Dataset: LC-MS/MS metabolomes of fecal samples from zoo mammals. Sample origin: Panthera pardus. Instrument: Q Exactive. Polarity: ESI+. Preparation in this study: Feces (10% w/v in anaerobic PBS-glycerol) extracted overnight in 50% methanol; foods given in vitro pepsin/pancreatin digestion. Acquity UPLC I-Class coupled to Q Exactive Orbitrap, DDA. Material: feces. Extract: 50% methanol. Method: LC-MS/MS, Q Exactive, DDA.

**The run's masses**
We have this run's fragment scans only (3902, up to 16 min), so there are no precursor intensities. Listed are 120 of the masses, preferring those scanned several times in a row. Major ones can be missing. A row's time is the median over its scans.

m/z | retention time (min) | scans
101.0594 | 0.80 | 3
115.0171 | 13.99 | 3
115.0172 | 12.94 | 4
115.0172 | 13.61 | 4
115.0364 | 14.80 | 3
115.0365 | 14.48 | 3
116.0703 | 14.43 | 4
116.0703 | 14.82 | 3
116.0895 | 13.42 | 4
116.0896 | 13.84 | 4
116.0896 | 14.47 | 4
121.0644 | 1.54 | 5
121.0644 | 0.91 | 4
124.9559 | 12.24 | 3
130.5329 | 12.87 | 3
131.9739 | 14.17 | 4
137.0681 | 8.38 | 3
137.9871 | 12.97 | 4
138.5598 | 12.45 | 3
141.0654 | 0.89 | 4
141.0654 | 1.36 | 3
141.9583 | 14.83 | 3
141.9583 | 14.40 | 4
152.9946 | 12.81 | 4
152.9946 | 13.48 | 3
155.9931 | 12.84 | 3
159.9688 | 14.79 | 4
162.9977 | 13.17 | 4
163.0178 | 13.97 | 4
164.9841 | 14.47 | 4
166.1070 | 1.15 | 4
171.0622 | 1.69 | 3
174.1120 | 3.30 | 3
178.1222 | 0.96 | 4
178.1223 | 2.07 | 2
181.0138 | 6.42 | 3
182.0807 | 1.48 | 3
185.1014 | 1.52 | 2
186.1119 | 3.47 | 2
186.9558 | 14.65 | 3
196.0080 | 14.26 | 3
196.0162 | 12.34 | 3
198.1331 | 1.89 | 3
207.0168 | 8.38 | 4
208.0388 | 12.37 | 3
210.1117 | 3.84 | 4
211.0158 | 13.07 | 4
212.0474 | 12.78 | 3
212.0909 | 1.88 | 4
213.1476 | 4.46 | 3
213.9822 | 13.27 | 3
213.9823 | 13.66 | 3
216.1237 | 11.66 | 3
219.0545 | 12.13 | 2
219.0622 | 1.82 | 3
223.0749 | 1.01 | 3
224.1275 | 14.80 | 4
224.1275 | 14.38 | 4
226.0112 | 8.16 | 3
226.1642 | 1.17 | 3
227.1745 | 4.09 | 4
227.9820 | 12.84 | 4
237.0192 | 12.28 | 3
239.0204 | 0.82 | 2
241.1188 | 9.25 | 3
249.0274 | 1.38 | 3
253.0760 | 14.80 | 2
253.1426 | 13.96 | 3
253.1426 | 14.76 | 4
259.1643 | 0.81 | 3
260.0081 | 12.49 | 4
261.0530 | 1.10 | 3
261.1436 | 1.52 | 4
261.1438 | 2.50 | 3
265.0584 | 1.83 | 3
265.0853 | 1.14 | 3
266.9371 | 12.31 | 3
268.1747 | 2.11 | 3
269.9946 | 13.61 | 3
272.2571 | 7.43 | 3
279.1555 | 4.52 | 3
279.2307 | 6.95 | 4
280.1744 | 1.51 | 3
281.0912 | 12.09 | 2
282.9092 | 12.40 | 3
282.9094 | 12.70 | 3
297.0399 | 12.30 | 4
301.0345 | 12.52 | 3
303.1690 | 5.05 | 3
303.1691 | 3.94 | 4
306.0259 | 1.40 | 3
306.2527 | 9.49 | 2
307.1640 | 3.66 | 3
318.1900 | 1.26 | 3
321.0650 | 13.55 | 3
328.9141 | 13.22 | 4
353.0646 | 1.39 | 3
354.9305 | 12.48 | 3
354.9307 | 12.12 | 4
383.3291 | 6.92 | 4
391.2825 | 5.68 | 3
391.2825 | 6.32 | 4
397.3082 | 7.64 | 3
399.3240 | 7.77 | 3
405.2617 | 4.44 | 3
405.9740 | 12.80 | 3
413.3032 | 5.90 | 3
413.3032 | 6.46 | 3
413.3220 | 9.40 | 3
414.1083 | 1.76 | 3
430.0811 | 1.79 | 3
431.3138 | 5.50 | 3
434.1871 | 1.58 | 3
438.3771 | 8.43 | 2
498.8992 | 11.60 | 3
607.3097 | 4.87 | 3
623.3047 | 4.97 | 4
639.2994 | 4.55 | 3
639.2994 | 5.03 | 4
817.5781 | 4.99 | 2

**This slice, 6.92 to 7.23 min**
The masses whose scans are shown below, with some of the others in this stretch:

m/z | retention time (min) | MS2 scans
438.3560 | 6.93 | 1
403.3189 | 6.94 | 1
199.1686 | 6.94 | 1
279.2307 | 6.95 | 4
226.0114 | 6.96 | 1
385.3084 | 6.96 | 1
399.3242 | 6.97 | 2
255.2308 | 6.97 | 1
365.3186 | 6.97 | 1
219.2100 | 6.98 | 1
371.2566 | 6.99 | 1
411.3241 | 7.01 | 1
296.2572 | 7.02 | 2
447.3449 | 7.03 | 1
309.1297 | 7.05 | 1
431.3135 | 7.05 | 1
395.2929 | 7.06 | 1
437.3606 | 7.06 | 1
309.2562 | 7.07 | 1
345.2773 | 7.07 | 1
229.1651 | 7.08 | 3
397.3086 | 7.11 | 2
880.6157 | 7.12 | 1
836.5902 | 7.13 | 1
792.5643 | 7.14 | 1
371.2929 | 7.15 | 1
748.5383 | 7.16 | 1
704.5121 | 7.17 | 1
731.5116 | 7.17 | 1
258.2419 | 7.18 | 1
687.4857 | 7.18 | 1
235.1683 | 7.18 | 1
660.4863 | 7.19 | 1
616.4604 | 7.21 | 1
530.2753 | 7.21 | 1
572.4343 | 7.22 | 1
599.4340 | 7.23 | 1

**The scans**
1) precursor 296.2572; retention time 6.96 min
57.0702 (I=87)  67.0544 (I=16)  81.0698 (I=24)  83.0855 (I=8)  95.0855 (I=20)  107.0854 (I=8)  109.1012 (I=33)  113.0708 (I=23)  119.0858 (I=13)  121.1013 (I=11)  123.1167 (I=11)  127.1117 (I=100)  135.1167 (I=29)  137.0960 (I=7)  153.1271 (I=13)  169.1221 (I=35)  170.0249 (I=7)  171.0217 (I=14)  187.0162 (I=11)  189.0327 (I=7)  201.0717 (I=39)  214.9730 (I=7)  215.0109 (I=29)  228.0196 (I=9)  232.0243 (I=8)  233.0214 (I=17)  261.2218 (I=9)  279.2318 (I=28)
Ion formula C18H34NO2+; adduct and structure open.
Assigned peaks:
  279.2318 C18H31O2+ (loss of NH3)
  261.2218 C18H29O+ (loss of H2O + NH3)
  169.1221 C10H17O2+
  153.1271 C10H17O+
  137.0960 C9H13O+
  135.1167 C10H15+
  127.1117 C8H15O+
  123.1167 C9H15+
  121.1013 C9H13+
  119.0858 C9H11+
  109.1012 C8H13+
  107.0854 C8H11+
  95.0855 C7H11+
  83.0855 C6H11+
  81.0698 C6H9+
  67.0544 C5H7+
  57.0702 C4H9+

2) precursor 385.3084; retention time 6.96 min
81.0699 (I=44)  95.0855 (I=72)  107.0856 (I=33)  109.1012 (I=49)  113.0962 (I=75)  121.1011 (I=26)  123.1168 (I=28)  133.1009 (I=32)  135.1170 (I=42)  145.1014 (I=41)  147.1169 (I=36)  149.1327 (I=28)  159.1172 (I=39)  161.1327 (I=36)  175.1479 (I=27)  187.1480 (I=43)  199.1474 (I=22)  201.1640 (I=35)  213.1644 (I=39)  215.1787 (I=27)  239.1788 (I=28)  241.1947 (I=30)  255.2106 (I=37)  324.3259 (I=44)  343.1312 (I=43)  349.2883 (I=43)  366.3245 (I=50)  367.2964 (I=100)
Ion formula C26H41O2+; adduct and structure open. Likely class: Steroids and steroid derivatives.
Assigned peaks:
  349.2883 C26H37+ (loss of 2 H2O)
  255.2106 C19H27+
  241.1947 C18H25+
  239.1788 C18H23+
  215.1787 C16H23+
  213.1644 C16H21+
  201.1640 C15H21+
  199.1474 C15H19+
  187.1480 C14H19+
  175.1479 C13H19+
  161.1327 C12H17+
  159.1172 C12H15+
  149.1327 C11H17+
  147.1169 C11H15+
  145.1014 C11H13+
  135.1170 C10H15+
  133.1009 C10H13+
  123.1168 C9H15+
  121.1011 C9H13+
  113.0962 C7H13O+
  109.1012 C8H13+
  107.0856 C8H11+
  95.0855 C7H11+
  81.0699 C6H9+

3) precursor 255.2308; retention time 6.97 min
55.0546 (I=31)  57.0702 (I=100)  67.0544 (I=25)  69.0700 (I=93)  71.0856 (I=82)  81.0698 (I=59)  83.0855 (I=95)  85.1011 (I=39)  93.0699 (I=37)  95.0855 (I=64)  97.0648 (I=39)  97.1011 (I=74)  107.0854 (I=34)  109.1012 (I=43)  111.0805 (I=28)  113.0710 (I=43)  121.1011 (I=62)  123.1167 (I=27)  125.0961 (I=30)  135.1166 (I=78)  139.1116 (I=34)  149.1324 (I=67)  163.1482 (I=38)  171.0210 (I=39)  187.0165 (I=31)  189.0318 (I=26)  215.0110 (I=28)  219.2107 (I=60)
Ion formula C16H31O2+; adduct and structure open. Likely class: Fatty Acyls.
Assigned peaks:
  219.2107 C16H27+ (loss of 2 H2O)
  139.1116 C9H15O+
  135.1166 C10H15+
  125.0961 C8H13O+
  123.1167 C9H15+
  121.1011 C9H13+
  111.0805 C7H11O+
  109.1012 C8H13+
  107.0854 C8H11+
  97.1011 C7H13+
  97.0648 C6H9O+
  95.0855 C7H11+
  93.0699 C7H9+
  85.1011 C6H13+
  83.0855 C6H11+
  81.0698 C6H9+
  71.0856 C5H11+
  69.0700 C5H9+
  67.0544 C5H7+
  57.0702 C4H9+
  55.0546 C4H7+

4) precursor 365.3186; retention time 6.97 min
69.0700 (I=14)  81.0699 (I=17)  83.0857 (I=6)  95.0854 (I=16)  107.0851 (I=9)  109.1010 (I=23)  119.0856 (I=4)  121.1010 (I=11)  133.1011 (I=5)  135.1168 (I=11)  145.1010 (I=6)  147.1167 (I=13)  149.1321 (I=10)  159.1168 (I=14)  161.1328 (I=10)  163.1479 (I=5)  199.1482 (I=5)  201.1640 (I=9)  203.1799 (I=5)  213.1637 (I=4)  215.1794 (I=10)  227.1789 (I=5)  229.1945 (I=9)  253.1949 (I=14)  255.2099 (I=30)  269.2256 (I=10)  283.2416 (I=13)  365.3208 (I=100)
Ion formula C27H41+; adduct and structure open. Likely class: Steroids and steroid derivatives.
Assigned peaks:
  365.3208 C27H41+ precursor
  283.2416 C21H31+ (loss of C6H10)
  269.2256 C20H29+ (loss of C7H12)
  255.2099 C19H27+
  253.1949 C19H25+
  229.1945 C17H25+
  227.1789 C17H23+
  215.1794 C16H23+
  213.1637 C16H21+
  203.1799 C15H23+
  201.1640 C15H21+
  199.1482 C15H19+
  163.1479 C12H19+
  161.1328 C12H17+
  159.1168 C12H15+
  149.1321 C11H17+
  147.1167 C11H15+
  145.1010 C11H13+
  135.1168 C10H15+
  133.1011 C10H13+
  121.1010 C9H13+
  119.0856 C9H11+
  109.1010 C8H13+
  107.0851 C8H11+
  95.0854 C7H11+
  83.0857 C6H11+
  81.0699 C6H9+
  69.0700 C5H9+

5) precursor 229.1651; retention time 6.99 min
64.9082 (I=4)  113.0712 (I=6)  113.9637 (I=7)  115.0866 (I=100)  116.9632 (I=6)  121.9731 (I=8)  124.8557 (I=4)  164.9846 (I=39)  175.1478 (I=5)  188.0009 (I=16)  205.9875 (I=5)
Ion formula C10H21N4O2+; adduct and structure open.
Assigned peaks:
  115.0866 C5H11N2O+
  113.0712 C5H9N2O+

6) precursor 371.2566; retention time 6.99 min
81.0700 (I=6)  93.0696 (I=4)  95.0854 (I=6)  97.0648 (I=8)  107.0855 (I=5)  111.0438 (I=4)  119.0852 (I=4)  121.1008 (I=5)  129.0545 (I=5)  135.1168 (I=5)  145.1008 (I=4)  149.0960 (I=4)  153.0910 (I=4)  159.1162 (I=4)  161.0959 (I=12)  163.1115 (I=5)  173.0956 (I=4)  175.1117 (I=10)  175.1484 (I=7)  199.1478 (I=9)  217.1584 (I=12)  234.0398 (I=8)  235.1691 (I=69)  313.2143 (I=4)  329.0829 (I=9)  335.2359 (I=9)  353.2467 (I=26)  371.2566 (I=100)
Likely 3-oxochola-4,6-dien-24-oate, CC(CCC(=O)O)C1CCC2C3C=CC4=CC(=O)CCC4(C)C3CCC12C (C24H34O3, [M+H]+). Likely class: Steroids and steroid derivatives.
Assigned peaks:
  371.2566 C24H35O3+ precursor
  353.2467 C24H33O2+ (loss of H2O)
  335.2359 C24H31O+ (loss of 2 H2O)
  235.1691 C15H23O2+
  217.1584 C15H21O+
  199.1478 C15H19+
  175.1484 C13H19+
  175.1117 C12H15O+
  173.0956 C12H13O+
  163.1115 C11H15O+
  161.0959 C11H13O+
  159.1162 C12H15+
  153.0910 C9H13O2+
  149.0960 C10H13O+
  145.1008 C11H13+
  135.1168 C10H15+
  129.0545 C6H9O3+
  121.1008 C9H13+
  119.0852 C9H11+
  111.0438 C6H7O2+
  107.0855 C8H11+
  97.0648 C6H9O+
  95.0854 C7H11+
  93.0696 C7H9+
  81.0700 C6H9+
Chance of each structure for C24H34O3 [M+H]+:
  3-oxochola-4,6-dien-24-oate, CC(CCC(=O)O)C1CCC2C3C=CC4=CC(=O)CCC4(C)C3CCC12C: 84%
  C=CCC1CC2=CC(=O)CCC2(C)C2CCC3(C)C(CC(=O)O)CCC3C12: 3%
  other: 13%

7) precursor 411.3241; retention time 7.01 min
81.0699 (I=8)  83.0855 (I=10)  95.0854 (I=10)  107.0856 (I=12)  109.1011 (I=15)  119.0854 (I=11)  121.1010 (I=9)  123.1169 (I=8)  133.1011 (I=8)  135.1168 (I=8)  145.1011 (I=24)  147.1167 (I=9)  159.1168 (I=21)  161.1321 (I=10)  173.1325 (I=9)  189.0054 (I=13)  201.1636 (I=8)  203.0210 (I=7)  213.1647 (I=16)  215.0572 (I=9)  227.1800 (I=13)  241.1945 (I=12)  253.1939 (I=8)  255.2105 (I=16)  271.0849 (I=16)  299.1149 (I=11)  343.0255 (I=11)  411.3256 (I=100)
Tentative composition C28H43O2+.
Assigned peaks:
  411.3256 C28H43O2+ precursor
  255.2105 C19H27+
  241.1945 C18H25+
  227.1800 C17H23+
  201.1636 C15H21+
  173.1325 C13H17+
  161.1321 C12H17+
  159.1168 C12H15+
  147.1167 C11H15+
  145.1011 C11H13+
  135.1168 C10H15+
  133.1011 C10H13+
  123.1169 C9H15+
  121.1010 C9H13+
  119.0854 C9H11+
  109.1011 C8H13+
  107.0856 C8H11+
  95.0854 C7H11+
  83.0855 C6H11+
  81.0699 C6H9+

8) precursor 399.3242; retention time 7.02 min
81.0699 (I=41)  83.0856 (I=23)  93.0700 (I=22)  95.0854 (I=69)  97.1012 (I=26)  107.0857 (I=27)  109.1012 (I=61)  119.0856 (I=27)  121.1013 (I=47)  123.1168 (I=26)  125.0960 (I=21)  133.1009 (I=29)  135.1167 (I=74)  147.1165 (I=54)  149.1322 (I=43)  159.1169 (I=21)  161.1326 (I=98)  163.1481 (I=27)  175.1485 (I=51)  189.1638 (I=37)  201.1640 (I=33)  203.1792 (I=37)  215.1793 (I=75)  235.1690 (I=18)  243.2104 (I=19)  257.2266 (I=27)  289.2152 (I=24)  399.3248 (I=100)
Level 3: related to the [M+H-2H2O]+ ion of ChenoDeoxyCholic acid, CC(CCC(=O)O)C1CCC2C3C(O)CC4CC(O)CCC4(C)C3CCC12C, with +C3H6 (+42.0470 Da). Ion formula C27H43O2+.
Assigned peaks:
  399.3248 C27H43O2+ precursor
  289.2152 C19H29O2+
  257.2266 C19H29+
  243.2104 C18H27+
  235.1690 C15H23O2+
  215.1793 C16H23+
  203.1792 C15H23+
  201.1640 C15H21+
  189.1638 C14H21+
  175.1485 C13H19+
  163.1481 C12H19+
  161.1326 C12H17+
  159.1169 C12H15+
  149.1322 C11H17+
  147.1165 C11H15+
  135.1167 C10H15+
  133.1009 C10H13+
  123.1168 C9H15+
  121.1013 C9H13+
  119.0856 C9H11+
  109.1012 C8H13+
  107.0857 C8H11+
  97.1012 C7H13+
  95.0854 C7H11+
  93.0700 C7H9+
  83.0856 C6H11+
  81.0699 C6H9+

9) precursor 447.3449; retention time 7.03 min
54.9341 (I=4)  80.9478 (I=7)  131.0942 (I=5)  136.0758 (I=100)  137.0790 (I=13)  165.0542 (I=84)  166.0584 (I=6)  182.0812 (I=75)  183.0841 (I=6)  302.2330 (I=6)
Tentative composition C28H47O4+. A better scan would help confirm this. Some main peaks are unassigned, so the spectrum may be mixed.

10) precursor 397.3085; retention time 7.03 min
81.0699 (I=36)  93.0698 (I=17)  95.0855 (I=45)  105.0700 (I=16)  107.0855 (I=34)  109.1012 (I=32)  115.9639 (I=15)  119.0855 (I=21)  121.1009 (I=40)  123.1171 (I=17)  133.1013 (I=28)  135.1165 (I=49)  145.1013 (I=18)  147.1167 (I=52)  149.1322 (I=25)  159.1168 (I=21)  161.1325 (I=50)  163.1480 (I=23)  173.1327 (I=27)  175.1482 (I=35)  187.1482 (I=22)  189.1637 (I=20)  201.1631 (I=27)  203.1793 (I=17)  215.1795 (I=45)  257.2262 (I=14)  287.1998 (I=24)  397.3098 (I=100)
Ion formula C27H41O2+; adduct and structure open. Likely class: Steroids and steroid derivatives.
Assigned peaks:
  397.3098 C27H41O2+ precursor
  287.1998 C19H27O2+
  257.2262 C19H29+
  215.1795 C16H23+
  203.1793 C15H23+
  201.1631 C15H21+
  189.1637 C14H21+
  187.1482 C14H19+
  175.1482 C13H19+
  173.1327 C13H17+
  163.1480 C12H19+
  161.1325 C12H17+
  159.1168 C12H15+
  149.1322 C11H17+
  147.1167 C11H15+
  145.1013 C11H13+
  135.1165 C10H15+
  133.1013 C10H13+
  123.1171 C9H15+
  121.1009 C9H13+
  119.0855 C9H11+
  109.1012 C8H13+
  107.0855 C8H11+
  105.0700 C8H9+
  95.0855 C7H11+
  93.0698 C7H9+
  81.0699 C6H9+

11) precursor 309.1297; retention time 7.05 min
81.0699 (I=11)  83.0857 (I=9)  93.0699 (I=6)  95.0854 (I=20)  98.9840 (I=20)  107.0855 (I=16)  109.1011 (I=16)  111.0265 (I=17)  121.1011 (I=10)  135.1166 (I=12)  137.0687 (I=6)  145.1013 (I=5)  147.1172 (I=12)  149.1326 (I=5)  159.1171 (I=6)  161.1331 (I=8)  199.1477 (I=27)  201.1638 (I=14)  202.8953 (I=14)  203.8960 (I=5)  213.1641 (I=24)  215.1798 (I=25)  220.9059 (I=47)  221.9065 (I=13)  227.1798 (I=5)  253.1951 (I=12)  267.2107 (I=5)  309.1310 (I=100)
Tentative composition C14H22NaO6+. The call may need more than this one scan.

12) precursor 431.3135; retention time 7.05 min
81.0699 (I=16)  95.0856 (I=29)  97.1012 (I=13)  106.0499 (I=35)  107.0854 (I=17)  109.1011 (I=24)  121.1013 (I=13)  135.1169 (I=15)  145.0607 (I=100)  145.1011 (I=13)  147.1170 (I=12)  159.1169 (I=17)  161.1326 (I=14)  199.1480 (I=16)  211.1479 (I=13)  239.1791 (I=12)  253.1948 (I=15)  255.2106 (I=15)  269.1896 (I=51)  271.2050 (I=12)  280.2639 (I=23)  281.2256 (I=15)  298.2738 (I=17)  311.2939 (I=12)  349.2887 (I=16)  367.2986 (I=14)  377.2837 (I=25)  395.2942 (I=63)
Ion formula C27H43O4+; adduct and structure open. Likely class: Steroids and steroid derivatives. A better scan would help confirm this.
Assigned peaks:
  395.2942 C27H39O2+ (loss of 2 H2O)
  377.2837 C27H37O+ (loss of 3 H2O)
  367.2986 C26H39O+ (loss of CH2O2 + H2O)
  349.2887 C26H37+
  311.2939 C20H39O2+
  281.2256 C21H29+
  271.2050 C19H27O+
  269.1896 C19H25O+
  255.2106 C19H27+
  253.1948 C19H25+
  239.1791 C18H23+
  211.1479 C16H19+
  199.1480 C15H19+
  161.1326 C12H17+
  159.1169 C12H15+
  147.1170 C11H15+
  145.1011 C11H13+
  135.1169 C10H15+
  121.1013 C9H13+
  109.1011 C8H13+
  107.0854 C8H11+
  97.1012 C7H13+
  95.0856 C7H11+
  81.0699 C6H9+

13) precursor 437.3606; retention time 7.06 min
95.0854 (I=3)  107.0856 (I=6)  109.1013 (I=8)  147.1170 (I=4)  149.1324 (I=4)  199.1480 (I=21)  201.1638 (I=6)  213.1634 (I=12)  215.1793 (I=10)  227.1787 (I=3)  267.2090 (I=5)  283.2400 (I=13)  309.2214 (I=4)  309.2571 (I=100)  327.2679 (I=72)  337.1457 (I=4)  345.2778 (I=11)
Ion C27H49O4+, likely [M+H]+ of C27H48O4; structure open. Some main peaks are unassigned, so the spectrum may be mixed.

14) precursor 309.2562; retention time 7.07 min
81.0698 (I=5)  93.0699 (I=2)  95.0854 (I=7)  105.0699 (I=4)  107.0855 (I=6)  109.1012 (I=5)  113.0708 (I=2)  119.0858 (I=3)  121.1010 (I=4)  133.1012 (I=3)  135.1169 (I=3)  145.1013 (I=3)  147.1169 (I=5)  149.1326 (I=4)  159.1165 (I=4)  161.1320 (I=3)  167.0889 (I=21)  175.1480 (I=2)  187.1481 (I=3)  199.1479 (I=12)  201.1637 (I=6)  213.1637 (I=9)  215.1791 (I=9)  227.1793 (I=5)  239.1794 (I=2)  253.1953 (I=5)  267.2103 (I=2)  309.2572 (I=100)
Tentative composition C23H33+. This ion alone may not settle the call.
Assigned peaks:
  309.2572 C23H33+ precursor
  267.2103 C20H27+ (loss of C3H6)
  253.1953 C19H25+ (loss of C4H8)
  239.1794 C18H23+ (loss of C5H10)
  227.1793 C17H23+ (loss of C6H10)
  215.1791 C16H23+ (loss of C7H10)
  213.1637 C16H21+ (loss of C7H12)
  201.1637 C15H21+
  199.1479 C15H19+
  187.1481 C14H19+
  175.1480 C13H19+
  161.1320 C12H17+
  159.1165 C12H15+
  149.1326 C11H17+
  147.1169 C11H15+
  145.1013 C11H13+
  135.1169 C10H15+
  133.1012 C10H13+
  121.1010 C9H13+
  119.0858 C9H11+
  109.1012 C8H13+
  107.0855 C8H11+
  105.0699 C8H9+
  95.0854 C7H11+
  93.0699 C7H9+
  81.0698 C6H9+

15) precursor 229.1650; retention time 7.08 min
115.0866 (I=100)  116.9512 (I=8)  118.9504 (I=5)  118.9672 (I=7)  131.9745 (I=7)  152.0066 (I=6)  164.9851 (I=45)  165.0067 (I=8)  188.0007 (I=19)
Ion formula C10H21N4O2+; adduct and structure open.
Assigned peaks:
  115.0866 C5H11N2O+

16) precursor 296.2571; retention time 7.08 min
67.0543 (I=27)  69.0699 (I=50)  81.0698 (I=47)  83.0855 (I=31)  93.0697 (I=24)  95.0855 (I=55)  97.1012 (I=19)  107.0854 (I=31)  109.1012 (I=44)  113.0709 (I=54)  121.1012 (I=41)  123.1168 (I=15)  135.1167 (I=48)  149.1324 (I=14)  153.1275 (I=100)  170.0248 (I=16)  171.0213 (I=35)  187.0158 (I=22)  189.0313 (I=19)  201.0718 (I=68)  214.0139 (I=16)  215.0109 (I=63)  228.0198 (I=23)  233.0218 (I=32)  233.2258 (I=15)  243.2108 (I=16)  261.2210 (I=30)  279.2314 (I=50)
Ion formula C18H34NO2+; adduct and structure open. A better scan would help confirm this.
Assigned peaks:
  279.2314 C18H31O2+ (loss of NH3)
  261.2210 C18H29O+ (loss of H2O + NH3)
  243.2108 C18H27+ (loss of 2 H2O + NH3)
  233.2258 C17H29+ (loss of CH5NO2)
  153.1275 C10H17O+
  149.1324 C11H17+
  135.1167 C10H15+
  123.1168 C9H15+
  121.1012 C9H13+
  109.1012 C8H13+
  107.0854 C8H11+
  97.1012 C7H13+
  95.0855 C7H11+
  93.0697 C7H9+
  83.0855 C6H11+
  81.0698 C6H9+
  69.0699 C5H9+
  67.0543 C5H7+

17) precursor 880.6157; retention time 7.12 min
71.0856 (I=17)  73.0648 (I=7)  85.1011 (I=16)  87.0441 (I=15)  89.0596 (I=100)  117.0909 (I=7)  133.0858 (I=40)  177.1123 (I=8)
Ion C42H90NO17+, likely [M+NH4]+ of C42H86O17; structure open.
Assigned peaks:
  177.1123 C8H17O4+
  133.0858 C6H13O3+
  117.0909 C6H13O2+
  89.0596 C4H9O2+
  87.0441 C4H7O2+
  85.1011 C6H13+
  73.0648 C4H9O+
  71.0856 C5H11+
Chance of each structure for C42H86O17 [M+NH4]+:
  CCCCCCCCCCOCCOCCOCCOCCOCCOCCOCCOCCOCCOCCOCCOCCOCCOCCOCCOCCO: 47%
  other: 53%

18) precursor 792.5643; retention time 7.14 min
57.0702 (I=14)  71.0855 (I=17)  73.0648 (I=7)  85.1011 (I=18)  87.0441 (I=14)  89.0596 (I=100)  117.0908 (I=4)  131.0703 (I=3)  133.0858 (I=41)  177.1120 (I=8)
[M+NH4]+ of C38H78O15; probably CCCCCCCCCCOCCOCCOCCOCCOCCOCCOCCOCCOCCOCCOCCOCCOCCOCCO or a near isomer.
Assigned peaks:
  177.1120 C8H17O4+
  133.0858 C6H13O3+
  89.0596 C4H9O2+
  87.0441 C4H7O2+
  85.1011 C6H13+
  73.0648 C4H9O+
  71.0855 C5H11+
  57.0702 C4H9+

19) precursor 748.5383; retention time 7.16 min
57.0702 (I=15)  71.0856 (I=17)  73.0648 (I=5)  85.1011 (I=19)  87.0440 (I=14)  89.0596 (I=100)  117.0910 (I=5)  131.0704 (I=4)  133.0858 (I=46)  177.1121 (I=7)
[M+NH4]+ of C36H74O14; a weak lead is CCCCCCCCCCOCCOCCOCCOCCOCCOCCOCCOCCOCCOCCOCCOCCOCCO or something close to it. Likely class: Organooxygen compounds.
Assigned peaks:
  177.1121 C8H17O4+
  133.0858 C6H13O3+
  117.0910 C6H13O2+
  89.0596 C4H9O2+
  87.0440 C4H7O2+
  85.1011 C6H13+
  73.0648 C4H9O+
  71.0856 C5H11+
  57.0702 C4H9+

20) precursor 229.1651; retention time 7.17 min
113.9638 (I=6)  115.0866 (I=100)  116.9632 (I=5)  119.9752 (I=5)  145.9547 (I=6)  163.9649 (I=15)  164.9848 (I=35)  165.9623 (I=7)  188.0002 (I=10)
Ion formula C10H21N4O2+; adduct and structure open.
Assigned peaks:
  115.0866 C5H11N2O+

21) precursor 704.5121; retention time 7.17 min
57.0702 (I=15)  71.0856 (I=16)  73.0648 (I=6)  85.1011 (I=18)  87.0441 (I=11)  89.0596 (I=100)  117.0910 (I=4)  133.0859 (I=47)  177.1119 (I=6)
[M+NH4]+ of C34H70O13; a weak lead is CCCCCCCCCCOCCOCCOCCOCCOCCOCCOCCOCCOCCOCCOCCOCCO or something close to it. Likely class: Organooxygen compounds.
Assigned peaks:
  177.1119 C8H17O4+
  133.0859 C6H13O3+
  89.0596 C4H9O2+
  87.0441 C4H7O2+
  85.1011 C6H13+
  73.0648 C4H9O+
  71.0856 C5H11+
  57.0702 C4H9+

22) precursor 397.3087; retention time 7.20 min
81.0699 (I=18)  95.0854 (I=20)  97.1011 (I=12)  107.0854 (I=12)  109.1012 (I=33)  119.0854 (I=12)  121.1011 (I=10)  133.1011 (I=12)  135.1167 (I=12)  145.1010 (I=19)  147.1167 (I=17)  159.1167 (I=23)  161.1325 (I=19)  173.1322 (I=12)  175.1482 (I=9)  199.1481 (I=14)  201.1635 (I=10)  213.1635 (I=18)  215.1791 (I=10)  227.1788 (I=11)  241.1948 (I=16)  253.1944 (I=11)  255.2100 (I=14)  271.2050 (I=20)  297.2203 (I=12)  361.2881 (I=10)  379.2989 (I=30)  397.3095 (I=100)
Ion formula C27H41O2+; adduct and structure open. Likely class: Steroids and steroid derivatives. May be an in-source fragment.
Assigned peaks:
  397.3095 C27H41O2+ precursor
  379.2989 C27H39O+ (loss of H2O)
  361.2881 C27H37+ (loss of 2 H2O)
  297.2203 C21H29O+
  271.2050 C19H27O+
  255.2100 C19H27+
  253.1944 C19H25+
  241.1948 C18H25+
  227.1788 C17H23+
  215.1791 C16H23+
  213.1635 C16H21+
  201.1635 C15H21+
  199.1481 C15H19+
  175.1482 C13H19+
  173.1322 C13H17+
  161.1325 C12H17+
  159.1167 C12H15+
  147.1167 C11H15+
  145.1010 C11H13+
  135.1167 C10H15+
  133.1011 C10H13+
  121.1011 C9H13+
  119.0854 C9H11+
  109.1012 C8H13+
  107.0854 C8H11+
  97.1011 C7H13+
  95.0854 C7H11+
  81.0699 C6H9+

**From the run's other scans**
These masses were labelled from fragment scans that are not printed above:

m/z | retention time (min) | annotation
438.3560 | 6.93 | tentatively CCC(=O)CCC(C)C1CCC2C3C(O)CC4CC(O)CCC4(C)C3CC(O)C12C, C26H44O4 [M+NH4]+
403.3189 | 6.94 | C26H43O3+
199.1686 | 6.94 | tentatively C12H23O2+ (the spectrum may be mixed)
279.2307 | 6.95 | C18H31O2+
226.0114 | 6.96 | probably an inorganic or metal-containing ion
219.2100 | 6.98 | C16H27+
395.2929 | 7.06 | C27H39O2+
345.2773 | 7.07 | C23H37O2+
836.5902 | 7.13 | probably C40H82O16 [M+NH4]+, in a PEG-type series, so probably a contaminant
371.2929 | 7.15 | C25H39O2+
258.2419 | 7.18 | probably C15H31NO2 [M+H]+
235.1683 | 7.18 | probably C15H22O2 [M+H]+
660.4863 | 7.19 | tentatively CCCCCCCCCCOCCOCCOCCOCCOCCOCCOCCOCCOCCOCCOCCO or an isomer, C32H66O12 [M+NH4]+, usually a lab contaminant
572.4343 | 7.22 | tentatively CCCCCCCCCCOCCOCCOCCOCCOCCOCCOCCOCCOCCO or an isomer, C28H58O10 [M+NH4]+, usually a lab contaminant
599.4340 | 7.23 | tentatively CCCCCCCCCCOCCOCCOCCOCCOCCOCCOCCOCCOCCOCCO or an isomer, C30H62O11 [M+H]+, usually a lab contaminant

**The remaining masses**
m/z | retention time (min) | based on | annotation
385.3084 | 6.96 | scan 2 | C26H41O2+
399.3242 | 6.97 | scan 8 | C27H43O2+
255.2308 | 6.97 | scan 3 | C16H31O2+
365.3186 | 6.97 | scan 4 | C27H41+
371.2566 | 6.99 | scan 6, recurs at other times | likely 3-oxochola-4,6-dien-24-oate, C24H34O3 [M+H]+ (perhaps background, or a peak's tail)
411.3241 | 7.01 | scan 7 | tentatively C28H43O2+
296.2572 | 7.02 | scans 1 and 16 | C18H34NO2+
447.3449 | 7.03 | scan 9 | tentatively C28H47O4+ (the spectrum may be mixed)
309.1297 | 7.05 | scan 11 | tentatively C14H22NaO6+
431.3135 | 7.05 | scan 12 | probably C27H43O4+
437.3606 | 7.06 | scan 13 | probably C27H48O4 [M+H]+ (the spectrum may be mixed)
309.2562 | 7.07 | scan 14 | tentatively C23H33+
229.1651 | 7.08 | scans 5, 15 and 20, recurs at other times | C10H21N4O2+ (perhaps background, or a peak's tail)
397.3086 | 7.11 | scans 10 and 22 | C27H41O2+
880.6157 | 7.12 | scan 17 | probably C42H86O17 [M+NH4]+, in a PEG-type series, so probably a contaminant
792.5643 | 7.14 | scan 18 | likely CCCCCCCCCCOCCOCCOCCOCCOCCOCCOCCOCCOCCOCCOCCOCCOCCOCCO or an isomer, C38H78O15 [M+NH4]+, usually a lab contaminant
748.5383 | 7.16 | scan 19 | tentatively CCCCCCCCCCOCCOCCOCCOCCOCCOCCOCCOCCOCCOCCOCCOCCOCCO or an isomer, C36H74O14 [M+NH4]+, usually a lab contaminant
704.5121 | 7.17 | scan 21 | tentatively CCCCCCCCCCOCCOCCOCCOCCOCCOCCOCCOCCOCCOCCOCCOCCO or an isomer, C34H70O13 [M+NH4]+, usually a lab contaminant
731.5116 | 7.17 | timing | probably [M+H]+ of the molecule that gives 748.5383 (C36H74O14), usually a lab contaminant
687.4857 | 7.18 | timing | probably [M+H]+ of the molecule that gives 704.5121 (C34H70O13), usually a lab contaminant
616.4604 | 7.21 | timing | probably [M+NH4]+ of the molecule that gives 599.4340 (tentatively CCCCCCCCCCOCCOCCOCCOCCOCCOCCOCCOCCOCCOCCO or an isomer), usually a lab contaminant
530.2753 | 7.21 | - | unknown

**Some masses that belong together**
- At 7.16 min, 2 masses probably come from one molecule, tentatively CCCCCCCCCCOCCOCCOCCOCCOCCOCCOCCOCCOCCOCCOCCOCCOCCO or an isomer (C36H74O14), usually a lab contaminant: 748.5383 [M+NH4]+ and 731.5116 [M+H]+.
- At 7.17 min, 2 masses probably come from one molecule, tentatively CCCCCCCCCCOCCOCCOCCOCCOCCOCCOCCOCCOCCOCCOCCOCCO or an isomer (C34H70O13), usually a lab contaminant: 704.5121 [M+NH4]+ and 687.4857 [M+H]+.
- At 7.23 min, 2 masses probably come from one molecule, tentatively CCCCCCCCCCOCCOCCOCCOCCOCCOCCOCCOCCOCCOCCO or an isomer (C30H62O11), usually a lab contaminant: 599.4340 [M+H]+ and 616.4604 [M+NH4]+.